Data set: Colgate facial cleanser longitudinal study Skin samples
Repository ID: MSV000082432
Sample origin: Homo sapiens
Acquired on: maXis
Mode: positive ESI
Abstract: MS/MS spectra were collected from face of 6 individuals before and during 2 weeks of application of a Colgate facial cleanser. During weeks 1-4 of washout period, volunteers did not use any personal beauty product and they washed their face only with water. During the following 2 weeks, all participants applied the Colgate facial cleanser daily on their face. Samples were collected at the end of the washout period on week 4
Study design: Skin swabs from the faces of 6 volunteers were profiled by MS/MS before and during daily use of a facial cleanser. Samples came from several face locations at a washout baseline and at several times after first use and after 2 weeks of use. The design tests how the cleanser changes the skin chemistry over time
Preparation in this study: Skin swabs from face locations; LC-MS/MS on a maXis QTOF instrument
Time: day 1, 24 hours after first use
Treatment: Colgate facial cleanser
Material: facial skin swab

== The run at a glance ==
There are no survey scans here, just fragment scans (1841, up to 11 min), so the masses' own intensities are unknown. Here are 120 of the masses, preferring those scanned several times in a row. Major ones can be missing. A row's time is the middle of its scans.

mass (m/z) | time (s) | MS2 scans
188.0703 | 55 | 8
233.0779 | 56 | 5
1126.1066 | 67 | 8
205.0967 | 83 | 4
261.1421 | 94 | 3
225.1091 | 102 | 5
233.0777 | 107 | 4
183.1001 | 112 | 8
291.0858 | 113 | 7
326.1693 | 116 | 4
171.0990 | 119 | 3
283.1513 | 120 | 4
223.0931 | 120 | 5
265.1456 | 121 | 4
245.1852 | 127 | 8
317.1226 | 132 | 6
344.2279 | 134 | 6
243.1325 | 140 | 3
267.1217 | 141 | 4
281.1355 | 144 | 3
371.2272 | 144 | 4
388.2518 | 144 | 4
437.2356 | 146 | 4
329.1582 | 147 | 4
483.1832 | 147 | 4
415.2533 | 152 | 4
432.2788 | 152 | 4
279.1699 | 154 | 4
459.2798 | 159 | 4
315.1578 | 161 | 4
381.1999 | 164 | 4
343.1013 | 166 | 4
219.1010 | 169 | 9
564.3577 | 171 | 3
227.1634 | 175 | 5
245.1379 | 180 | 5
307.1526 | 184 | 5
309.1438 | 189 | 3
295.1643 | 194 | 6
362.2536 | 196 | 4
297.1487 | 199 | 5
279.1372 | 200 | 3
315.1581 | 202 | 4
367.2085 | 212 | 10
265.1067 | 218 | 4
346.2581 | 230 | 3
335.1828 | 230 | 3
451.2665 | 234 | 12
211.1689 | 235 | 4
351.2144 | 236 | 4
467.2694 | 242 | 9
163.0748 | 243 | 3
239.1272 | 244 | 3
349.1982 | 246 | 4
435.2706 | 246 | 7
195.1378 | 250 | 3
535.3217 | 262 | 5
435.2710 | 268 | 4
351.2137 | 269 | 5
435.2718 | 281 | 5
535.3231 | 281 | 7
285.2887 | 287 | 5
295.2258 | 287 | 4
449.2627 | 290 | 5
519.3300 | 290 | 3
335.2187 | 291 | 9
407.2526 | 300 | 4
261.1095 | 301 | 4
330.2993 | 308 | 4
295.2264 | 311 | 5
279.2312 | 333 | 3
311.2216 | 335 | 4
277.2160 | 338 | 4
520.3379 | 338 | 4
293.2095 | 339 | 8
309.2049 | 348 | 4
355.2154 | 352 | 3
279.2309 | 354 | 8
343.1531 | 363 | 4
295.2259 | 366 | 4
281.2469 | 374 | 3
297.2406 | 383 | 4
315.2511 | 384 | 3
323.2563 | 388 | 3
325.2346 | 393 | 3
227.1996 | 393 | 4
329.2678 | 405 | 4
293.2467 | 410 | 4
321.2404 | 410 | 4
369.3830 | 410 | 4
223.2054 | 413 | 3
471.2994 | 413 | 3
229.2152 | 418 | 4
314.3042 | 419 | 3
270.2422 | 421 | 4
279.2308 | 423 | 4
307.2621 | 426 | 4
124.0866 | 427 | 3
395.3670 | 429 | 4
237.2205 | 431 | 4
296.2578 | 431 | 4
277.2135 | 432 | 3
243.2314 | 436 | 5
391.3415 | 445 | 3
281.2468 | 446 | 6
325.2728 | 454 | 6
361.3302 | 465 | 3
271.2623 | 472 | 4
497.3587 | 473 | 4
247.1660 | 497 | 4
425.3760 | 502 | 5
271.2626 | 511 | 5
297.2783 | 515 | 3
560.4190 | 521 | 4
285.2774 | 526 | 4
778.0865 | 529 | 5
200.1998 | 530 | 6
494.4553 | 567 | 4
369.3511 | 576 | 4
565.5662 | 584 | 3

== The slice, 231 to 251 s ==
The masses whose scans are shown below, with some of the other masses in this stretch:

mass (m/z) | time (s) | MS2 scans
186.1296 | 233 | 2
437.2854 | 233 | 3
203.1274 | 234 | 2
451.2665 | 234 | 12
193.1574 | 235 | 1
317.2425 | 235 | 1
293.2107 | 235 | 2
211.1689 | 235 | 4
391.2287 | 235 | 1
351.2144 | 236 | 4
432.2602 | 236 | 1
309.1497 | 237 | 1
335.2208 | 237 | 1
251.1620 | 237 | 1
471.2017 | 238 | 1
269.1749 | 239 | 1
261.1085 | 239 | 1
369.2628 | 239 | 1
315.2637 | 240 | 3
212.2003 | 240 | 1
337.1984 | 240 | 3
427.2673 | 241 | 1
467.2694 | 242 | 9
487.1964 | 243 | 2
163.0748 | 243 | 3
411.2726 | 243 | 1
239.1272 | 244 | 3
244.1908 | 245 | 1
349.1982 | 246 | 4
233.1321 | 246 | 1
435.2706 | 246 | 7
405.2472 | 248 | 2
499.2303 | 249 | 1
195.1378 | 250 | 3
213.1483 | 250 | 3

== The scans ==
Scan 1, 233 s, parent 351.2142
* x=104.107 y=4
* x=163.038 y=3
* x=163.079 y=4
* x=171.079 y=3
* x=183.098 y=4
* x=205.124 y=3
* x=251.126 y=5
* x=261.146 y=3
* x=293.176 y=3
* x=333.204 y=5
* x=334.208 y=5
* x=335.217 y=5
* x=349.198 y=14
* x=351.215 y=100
Ion formula C20H31O5+; adduct and structure open. This scan alone may not settle the call.

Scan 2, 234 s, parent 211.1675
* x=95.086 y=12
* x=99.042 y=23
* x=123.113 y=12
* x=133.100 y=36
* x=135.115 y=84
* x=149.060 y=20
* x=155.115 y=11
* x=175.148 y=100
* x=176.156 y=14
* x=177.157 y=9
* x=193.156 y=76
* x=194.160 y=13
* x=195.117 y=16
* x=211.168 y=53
Ion formula C13H23O2+; adduct and structure open. This scan alone may not settle the call.

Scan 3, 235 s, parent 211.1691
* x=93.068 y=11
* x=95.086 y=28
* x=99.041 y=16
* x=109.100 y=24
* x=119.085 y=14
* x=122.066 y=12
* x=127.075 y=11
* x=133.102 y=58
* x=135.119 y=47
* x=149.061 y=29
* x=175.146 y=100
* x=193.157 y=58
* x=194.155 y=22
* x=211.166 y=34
Ion formula C13H23O2+; adduct and structure open. This scan alone may not settle the call.

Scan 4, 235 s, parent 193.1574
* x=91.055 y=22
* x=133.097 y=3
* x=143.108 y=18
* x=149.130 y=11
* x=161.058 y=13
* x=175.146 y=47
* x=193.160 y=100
Ion formula C13H21O+; adduct and structure open. This scan alone may not settle the call.

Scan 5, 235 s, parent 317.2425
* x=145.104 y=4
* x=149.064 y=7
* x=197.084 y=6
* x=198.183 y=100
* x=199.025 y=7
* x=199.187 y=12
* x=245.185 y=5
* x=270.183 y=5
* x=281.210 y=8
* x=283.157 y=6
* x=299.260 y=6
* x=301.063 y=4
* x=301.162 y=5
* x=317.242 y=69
Ranked ion formulas (unconfirmed): C16H33N2O4+ 0.16. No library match.

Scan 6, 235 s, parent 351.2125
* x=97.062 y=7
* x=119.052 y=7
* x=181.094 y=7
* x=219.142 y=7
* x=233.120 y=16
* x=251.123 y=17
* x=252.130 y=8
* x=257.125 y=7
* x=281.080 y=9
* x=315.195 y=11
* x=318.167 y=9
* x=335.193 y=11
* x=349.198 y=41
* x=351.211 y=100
Best ion formula, uncertain: C18H32NaO5+. This ion alone may not settle the call.

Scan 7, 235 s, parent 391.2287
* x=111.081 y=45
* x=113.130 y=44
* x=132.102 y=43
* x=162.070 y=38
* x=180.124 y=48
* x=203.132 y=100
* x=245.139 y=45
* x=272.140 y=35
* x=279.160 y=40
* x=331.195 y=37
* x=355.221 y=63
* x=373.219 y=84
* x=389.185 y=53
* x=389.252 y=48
Best ion formula, uncertain: C19H35O8+. This scan alone may not settle the call.

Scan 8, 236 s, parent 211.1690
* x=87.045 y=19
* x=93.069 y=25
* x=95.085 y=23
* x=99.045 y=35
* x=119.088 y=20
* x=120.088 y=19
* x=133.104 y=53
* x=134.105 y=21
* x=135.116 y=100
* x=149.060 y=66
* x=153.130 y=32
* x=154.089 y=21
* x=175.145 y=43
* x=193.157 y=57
Ion formula C13H23O2+; adduct and structure open.

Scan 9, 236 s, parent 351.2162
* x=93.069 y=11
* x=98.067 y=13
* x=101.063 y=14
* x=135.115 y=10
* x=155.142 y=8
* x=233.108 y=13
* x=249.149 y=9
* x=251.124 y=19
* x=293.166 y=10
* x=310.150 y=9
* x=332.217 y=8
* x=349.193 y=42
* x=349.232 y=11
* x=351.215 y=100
Best ion formula, uncertain: C20H31O5+.

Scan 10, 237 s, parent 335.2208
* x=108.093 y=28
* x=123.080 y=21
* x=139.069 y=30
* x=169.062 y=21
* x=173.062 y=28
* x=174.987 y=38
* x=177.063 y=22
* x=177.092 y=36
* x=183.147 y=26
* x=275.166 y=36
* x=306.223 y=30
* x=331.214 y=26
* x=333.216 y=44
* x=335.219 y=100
Best ion formula, uncertain: C20H31O4+. Some main peaks are unassigned, so the spectrum may be mixed.

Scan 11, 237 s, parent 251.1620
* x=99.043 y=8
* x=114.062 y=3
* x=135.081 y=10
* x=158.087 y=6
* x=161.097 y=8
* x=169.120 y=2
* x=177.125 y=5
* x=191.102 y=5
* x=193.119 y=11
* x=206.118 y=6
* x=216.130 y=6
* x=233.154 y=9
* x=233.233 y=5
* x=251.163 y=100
Best ion formula, uncertain: C13H24NaO3+. This scan alone may not settle the call. (p = 0.90).
Fragment ions: 99.043 C5H7O2+; 135.081 C9H11O+; 177.125 C10H18NaO+; 191.102 C10H16NaO2+; 193.119 C10H18NaO2+; 251.163 C13H24NaO3+ precursor

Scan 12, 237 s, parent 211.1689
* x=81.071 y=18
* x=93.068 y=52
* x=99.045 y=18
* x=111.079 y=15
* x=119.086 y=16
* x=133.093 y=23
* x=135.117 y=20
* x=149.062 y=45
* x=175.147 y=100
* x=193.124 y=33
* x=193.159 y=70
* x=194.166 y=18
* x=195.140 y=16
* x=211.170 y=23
Likely formula C13H22O2 ([M+H]+, ion C13H23O2+). (p = 0.72).
Fragment ions: 81.071 C6H9+; 99.045 C5H7O2+; 111.079 C7H11O+; 135.117 C10H15+; 175.147 C13H19+; 193.159 C13H21O+; 211.170 C13H23O2+ precursor

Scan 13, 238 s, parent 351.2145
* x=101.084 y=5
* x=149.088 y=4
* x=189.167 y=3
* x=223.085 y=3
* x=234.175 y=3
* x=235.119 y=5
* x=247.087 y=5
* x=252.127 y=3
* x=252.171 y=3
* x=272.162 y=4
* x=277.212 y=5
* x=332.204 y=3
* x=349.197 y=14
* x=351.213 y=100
Best ion formula, uncertain: C20H31O5+. This scan alone may not settle the call.

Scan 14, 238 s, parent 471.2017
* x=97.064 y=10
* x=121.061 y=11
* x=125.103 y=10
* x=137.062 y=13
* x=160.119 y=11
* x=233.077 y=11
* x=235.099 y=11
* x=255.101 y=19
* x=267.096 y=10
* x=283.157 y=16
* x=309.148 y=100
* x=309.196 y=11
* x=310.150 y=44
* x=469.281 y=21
Ion formula C26H31O8+; adduct and structure open. This scan alone may not settle the call.

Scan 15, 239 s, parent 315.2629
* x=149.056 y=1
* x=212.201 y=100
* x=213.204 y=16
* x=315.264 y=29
Tentatively 2-[3-(decanoylamino)propyl-dimethylazaniumyl]acetate, CCCCCCCCCC(=O)NCCC[N+](C)(C)CC(=O)[O-] (C17H34N2O3, [M+H]+). (p = 0.68).
Fragment ions: 212.201 C13H26NO+; 315.264 C17H35N2O3+ precursor
Structure candidates for C17H34N2O3 [M+H]+, most likely first: 2-[3-(decanoylamino)propyl-dimethylazaniumyl]acetate, CCCCCCCCCC(=O)NCCC[N+](C)(C)CC(=O)[O-] 68%; something else 32%

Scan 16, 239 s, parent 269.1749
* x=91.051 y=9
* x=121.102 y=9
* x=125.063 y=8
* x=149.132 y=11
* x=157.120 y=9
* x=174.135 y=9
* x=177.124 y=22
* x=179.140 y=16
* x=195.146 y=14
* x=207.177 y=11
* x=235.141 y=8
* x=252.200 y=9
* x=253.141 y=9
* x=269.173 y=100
Best ion formula, uncertain: C15H25O4+. This scan alone may not settle the call.

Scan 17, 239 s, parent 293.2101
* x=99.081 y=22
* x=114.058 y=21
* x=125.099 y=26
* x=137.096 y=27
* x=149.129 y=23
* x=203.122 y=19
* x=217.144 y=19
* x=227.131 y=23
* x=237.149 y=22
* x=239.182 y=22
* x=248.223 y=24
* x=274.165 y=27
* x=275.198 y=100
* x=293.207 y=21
Ion formula C18H29O3+; adduct and structure open. Some main peaks are unassigned, so the spectrum may be mixed.

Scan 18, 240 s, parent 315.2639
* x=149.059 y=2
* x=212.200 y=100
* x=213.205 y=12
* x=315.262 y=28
Tentatively 2-[3-(decanoylamino)propyl-dimethylazaniumyl]acetate, CCCCCCCCCC(=O)NCCC[N+](C)(C)CC(=O)[O-] (C17H34N2O3, [M+H]+). (p = 0.54).
Fragment ions: 212.200 C13H26NO+; 315.262 C17H35N2O3+ precursor
Structure candidates for C17H34N2O3 [M+H]+, most likely first: 2-[3-(decanoylamino)propyl-dimethylazaniumyl]acetate, CCCCCCCCCC(=O)NCCC[N+](C)(C)CC(=O)[O-] 54%; something else 46%

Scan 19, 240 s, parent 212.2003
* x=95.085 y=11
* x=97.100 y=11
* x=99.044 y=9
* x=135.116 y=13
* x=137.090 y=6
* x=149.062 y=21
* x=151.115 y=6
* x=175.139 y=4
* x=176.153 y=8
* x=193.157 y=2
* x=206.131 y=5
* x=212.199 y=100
Best ion formula, uncertain: C13H26NO+.

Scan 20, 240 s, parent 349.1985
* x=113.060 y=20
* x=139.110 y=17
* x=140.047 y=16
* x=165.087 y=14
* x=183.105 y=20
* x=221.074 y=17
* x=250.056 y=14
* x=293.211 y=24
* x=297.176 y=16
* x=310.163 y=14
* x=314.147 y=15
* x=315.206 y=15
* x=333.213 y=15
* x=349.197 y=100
Best ion formula, uncertain: C20H29O5+. This scan alone may not settle the call. Some main peaks are unassigned, so the spectrum may be mixed.

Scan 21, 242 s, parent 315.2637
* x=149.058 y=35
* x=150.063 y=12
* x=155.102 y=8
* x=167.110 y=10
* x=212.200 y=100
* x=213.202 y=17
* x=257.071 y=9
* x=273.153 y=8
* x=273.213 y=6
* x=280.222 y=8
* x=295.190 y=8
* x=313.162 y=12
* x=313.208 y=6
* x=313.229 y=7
Best ion formula, uncertain: C17H35N2O3+. (p = 0.59).
Fragment ions: 212.200 C13H26NO+
Structure candidates, most likely first: 2-[3-(decanoylamino)propyl-dimethylazaniumyl]acetate, CCCCCCCCCC(=O)NCCC[N+](C)(C)CC(=O)[O-] as [M+H]+ 29%; carboxymethyl-[3-(decanoylamino)propyl]-dimethylazanium, CCCCCCCCCC(=O)NCCC[N+](C)(C)CC(=O)O as [M]+ 5%; something else 66%

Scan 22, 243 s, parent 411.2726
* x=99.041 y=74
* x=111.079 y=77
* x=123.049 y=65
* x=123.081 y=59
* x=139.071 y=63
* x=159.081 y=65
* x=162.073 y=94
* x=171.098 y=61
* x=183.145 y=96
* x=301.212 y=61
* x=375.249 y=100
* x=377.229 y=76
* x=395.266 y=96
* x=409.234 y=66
Best ion formula, uncertain: C23H39O6+. Some main peaks are unassigned, so the spectrum may be mixed.

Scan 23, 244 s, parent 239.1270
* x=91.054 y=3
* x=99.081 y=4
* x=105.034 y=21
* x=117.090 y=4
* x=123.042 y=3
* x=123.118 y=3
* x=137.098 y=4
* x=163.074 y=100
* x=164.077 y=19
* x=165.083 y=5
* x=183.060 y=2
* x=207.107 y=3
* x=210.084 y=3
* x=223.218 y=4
Likely formula C13H18O4 ([M+H]+, ion C13H19O4+). This scan alone may not settle the call. (p = 0.93).
Fragment ions: 99.081 C6H11O+; 105.034 C7H5O+; 163.074 C10H11O2+
Structure candidates for C13H18O4 [M+H]+, most likely first: 1-(2-hydroxypropoxy)propan-2-yl benzoate, CC(O)COCC(C)OC(=O)c1ccccc1 17%; 1-(1-hydroxypropan-2-yloxy)propan-2-yl benzoate, CC(CO)OCC(C)OC(=O)c1ccccc1 8%; 2-(2-hydroxypropoxy)propyl benzoate, CC(O)COC(C)COC(=O)c1ccccc1 8%; 3-(3-hydroxypropoxy)propyl benzoate, O=C(OCCCOCCCO)c1ccccc1 5%; 2-(1-hydroxypropan-2-yloxy)propyl benzoate, CC(CO)OC(C)COC(=O)c1ccccc1 4%; something else 58%

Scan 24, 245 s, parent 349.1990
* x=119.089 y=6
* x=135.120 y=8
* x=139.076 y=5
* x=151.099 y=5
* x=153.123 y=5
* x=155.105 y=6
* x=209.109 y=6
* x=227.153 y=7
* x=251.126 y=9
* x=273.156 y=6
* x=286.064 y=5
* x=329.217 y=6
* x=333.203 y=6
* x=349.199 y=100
Best ion formula, uncertain: C20H29O5+. This scan alone may not settle the call.

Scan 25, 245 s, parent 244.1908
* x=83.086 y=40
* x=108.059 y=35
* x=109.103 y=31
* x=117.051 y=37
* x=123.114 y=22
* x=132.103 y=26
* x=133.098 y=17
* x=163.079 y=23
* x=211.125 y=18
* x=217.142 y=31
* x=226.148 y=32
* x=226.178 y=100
Ion formula C13H26NO3+; adduct and structure open. Some main peaks are unassigned, so the spectrum may be mixed.

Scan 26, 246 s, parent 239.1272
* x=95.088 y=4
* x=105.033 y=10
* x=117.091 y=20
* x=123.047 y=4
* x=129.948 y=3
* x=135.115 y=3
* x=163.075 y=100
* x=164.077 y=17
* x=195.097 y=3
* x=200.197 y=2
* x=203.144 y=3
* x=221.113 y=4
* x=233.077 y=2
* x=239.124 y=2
Likely formula C13H18O4 ([M+H]+, ion C13H19O4+). This scan alone may not settle the call. (p = 0.89).
Fragment ions: 105.033 C7H5O+; 117.091 C6H13O2+; 163.075 C10H11O2+

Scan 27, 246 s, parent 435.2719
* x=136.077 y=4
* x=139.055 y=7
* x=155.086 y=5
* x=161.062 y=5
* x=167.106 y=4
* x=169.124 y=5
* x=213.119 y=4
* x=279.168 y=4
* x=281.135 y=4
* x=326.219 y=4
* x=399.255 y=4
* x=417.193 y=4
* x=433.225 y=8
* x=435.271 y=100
Small ions: 155.086 C12H11+, 136.077 C8H10NO+. Formula: undetermined. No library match.

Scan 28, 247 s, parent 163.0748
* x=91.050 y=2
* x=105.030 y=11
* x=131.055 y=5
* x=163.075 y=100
Likely formula C10H10O2 ([M+H]+, ion C10H11O2+).

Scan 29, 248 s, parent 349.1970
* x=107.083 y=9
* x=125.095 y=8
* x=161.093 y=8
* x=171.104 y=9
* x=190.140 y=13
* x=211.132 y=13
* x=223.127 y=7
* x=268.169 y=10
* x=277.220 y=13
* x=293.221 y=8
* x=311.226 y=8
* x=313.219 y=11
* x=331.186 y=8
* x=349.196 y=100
Neutral losses: H2O to 331.186, HCl to 313.219. Formula: undetermined. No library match.

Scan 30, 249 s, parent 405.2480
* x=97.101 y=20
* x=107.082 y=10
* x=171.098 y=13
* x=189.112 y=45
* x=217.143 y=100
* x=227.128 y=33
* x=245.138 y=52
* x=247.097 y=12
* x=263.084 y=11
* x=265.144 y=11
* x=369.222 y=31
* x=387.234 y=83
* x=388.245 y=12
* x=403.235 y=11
Best ion formula, uncertain: C20H37O8+.
Fragment ions: 97.101 C7H13+; 189.112 C9H17O4+; 217.143 C11H21O4+; 227.128 C12H19O4+; 245.138 C12H21O5+; 387.234 C20H35O7+

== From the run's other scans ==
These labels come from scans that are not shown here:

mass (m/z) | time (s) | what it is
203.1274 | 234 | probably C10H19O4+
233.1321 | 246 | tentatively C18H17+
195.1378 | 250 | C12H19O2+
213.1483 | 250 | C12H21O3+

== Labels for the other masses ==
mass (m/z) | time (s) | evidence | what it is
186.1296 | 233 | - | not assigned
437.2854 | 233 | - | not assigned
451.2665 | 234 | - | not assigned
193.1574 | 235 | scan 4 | probably C13H21O+
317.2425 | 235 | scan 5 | not assigned
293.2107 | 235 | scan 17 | probably C18H29O3+ (the spectrum may be mixed)
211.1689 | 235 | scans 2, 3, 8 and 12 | probably C13H22O2 [M+H]+
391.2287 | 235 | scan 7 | tentatively C19H35O8+
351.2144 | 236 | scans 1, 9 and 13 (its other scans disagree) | probably C20H31O5+
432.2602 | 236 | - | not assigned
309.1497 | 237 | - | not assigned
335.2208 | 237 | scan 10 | tentatively C20H31O4+ (the spectrum may be mixed)
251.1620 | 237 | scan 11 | tentatively C13H24NaO3+
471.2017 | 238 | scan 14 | probably C26H31O8+
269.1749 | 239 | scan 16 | tentatively C15H25O4+
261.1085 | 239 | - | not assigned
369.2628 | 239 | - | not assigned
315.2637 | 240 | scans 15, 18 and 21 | tentatively 2-[3-(decanoylamino)propyl-dimethylazaniumyl]acetate, C17H34N2O3 [M+H]+, usually a lab contaminant
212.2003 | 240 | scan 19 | tentatively C13H26NO+
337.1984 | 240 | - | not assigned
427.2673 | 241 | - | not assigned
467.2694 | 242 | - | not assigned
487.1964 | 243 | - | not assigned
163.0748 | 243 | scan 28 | probably C10H10O2 [M+H]+
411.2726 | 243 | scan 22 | tentatively C23H39O6+ (the spectrum may be mixed)
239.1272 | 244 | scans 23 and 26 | probably C13H18O4 [M+H]+
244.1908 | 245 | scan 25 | probably C13H26NO3+ (the spectrum may be mixed)
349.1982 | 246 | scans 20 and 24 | tentatively C20H29O5+ (the spectrum may be mixed)
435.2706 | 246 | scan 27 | not assigned
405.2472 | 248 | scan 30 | tentatively C20H37O8+
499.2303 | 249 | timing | probably [2M+Na]+ of the molecule that gives 239.1272 (C13H18O4)

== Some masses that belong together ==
- At 244 s, 2 masses probably come from one molecule, C13H18O4: 239.1272 [M+H]+ and 499.2303 [2M+Na]+.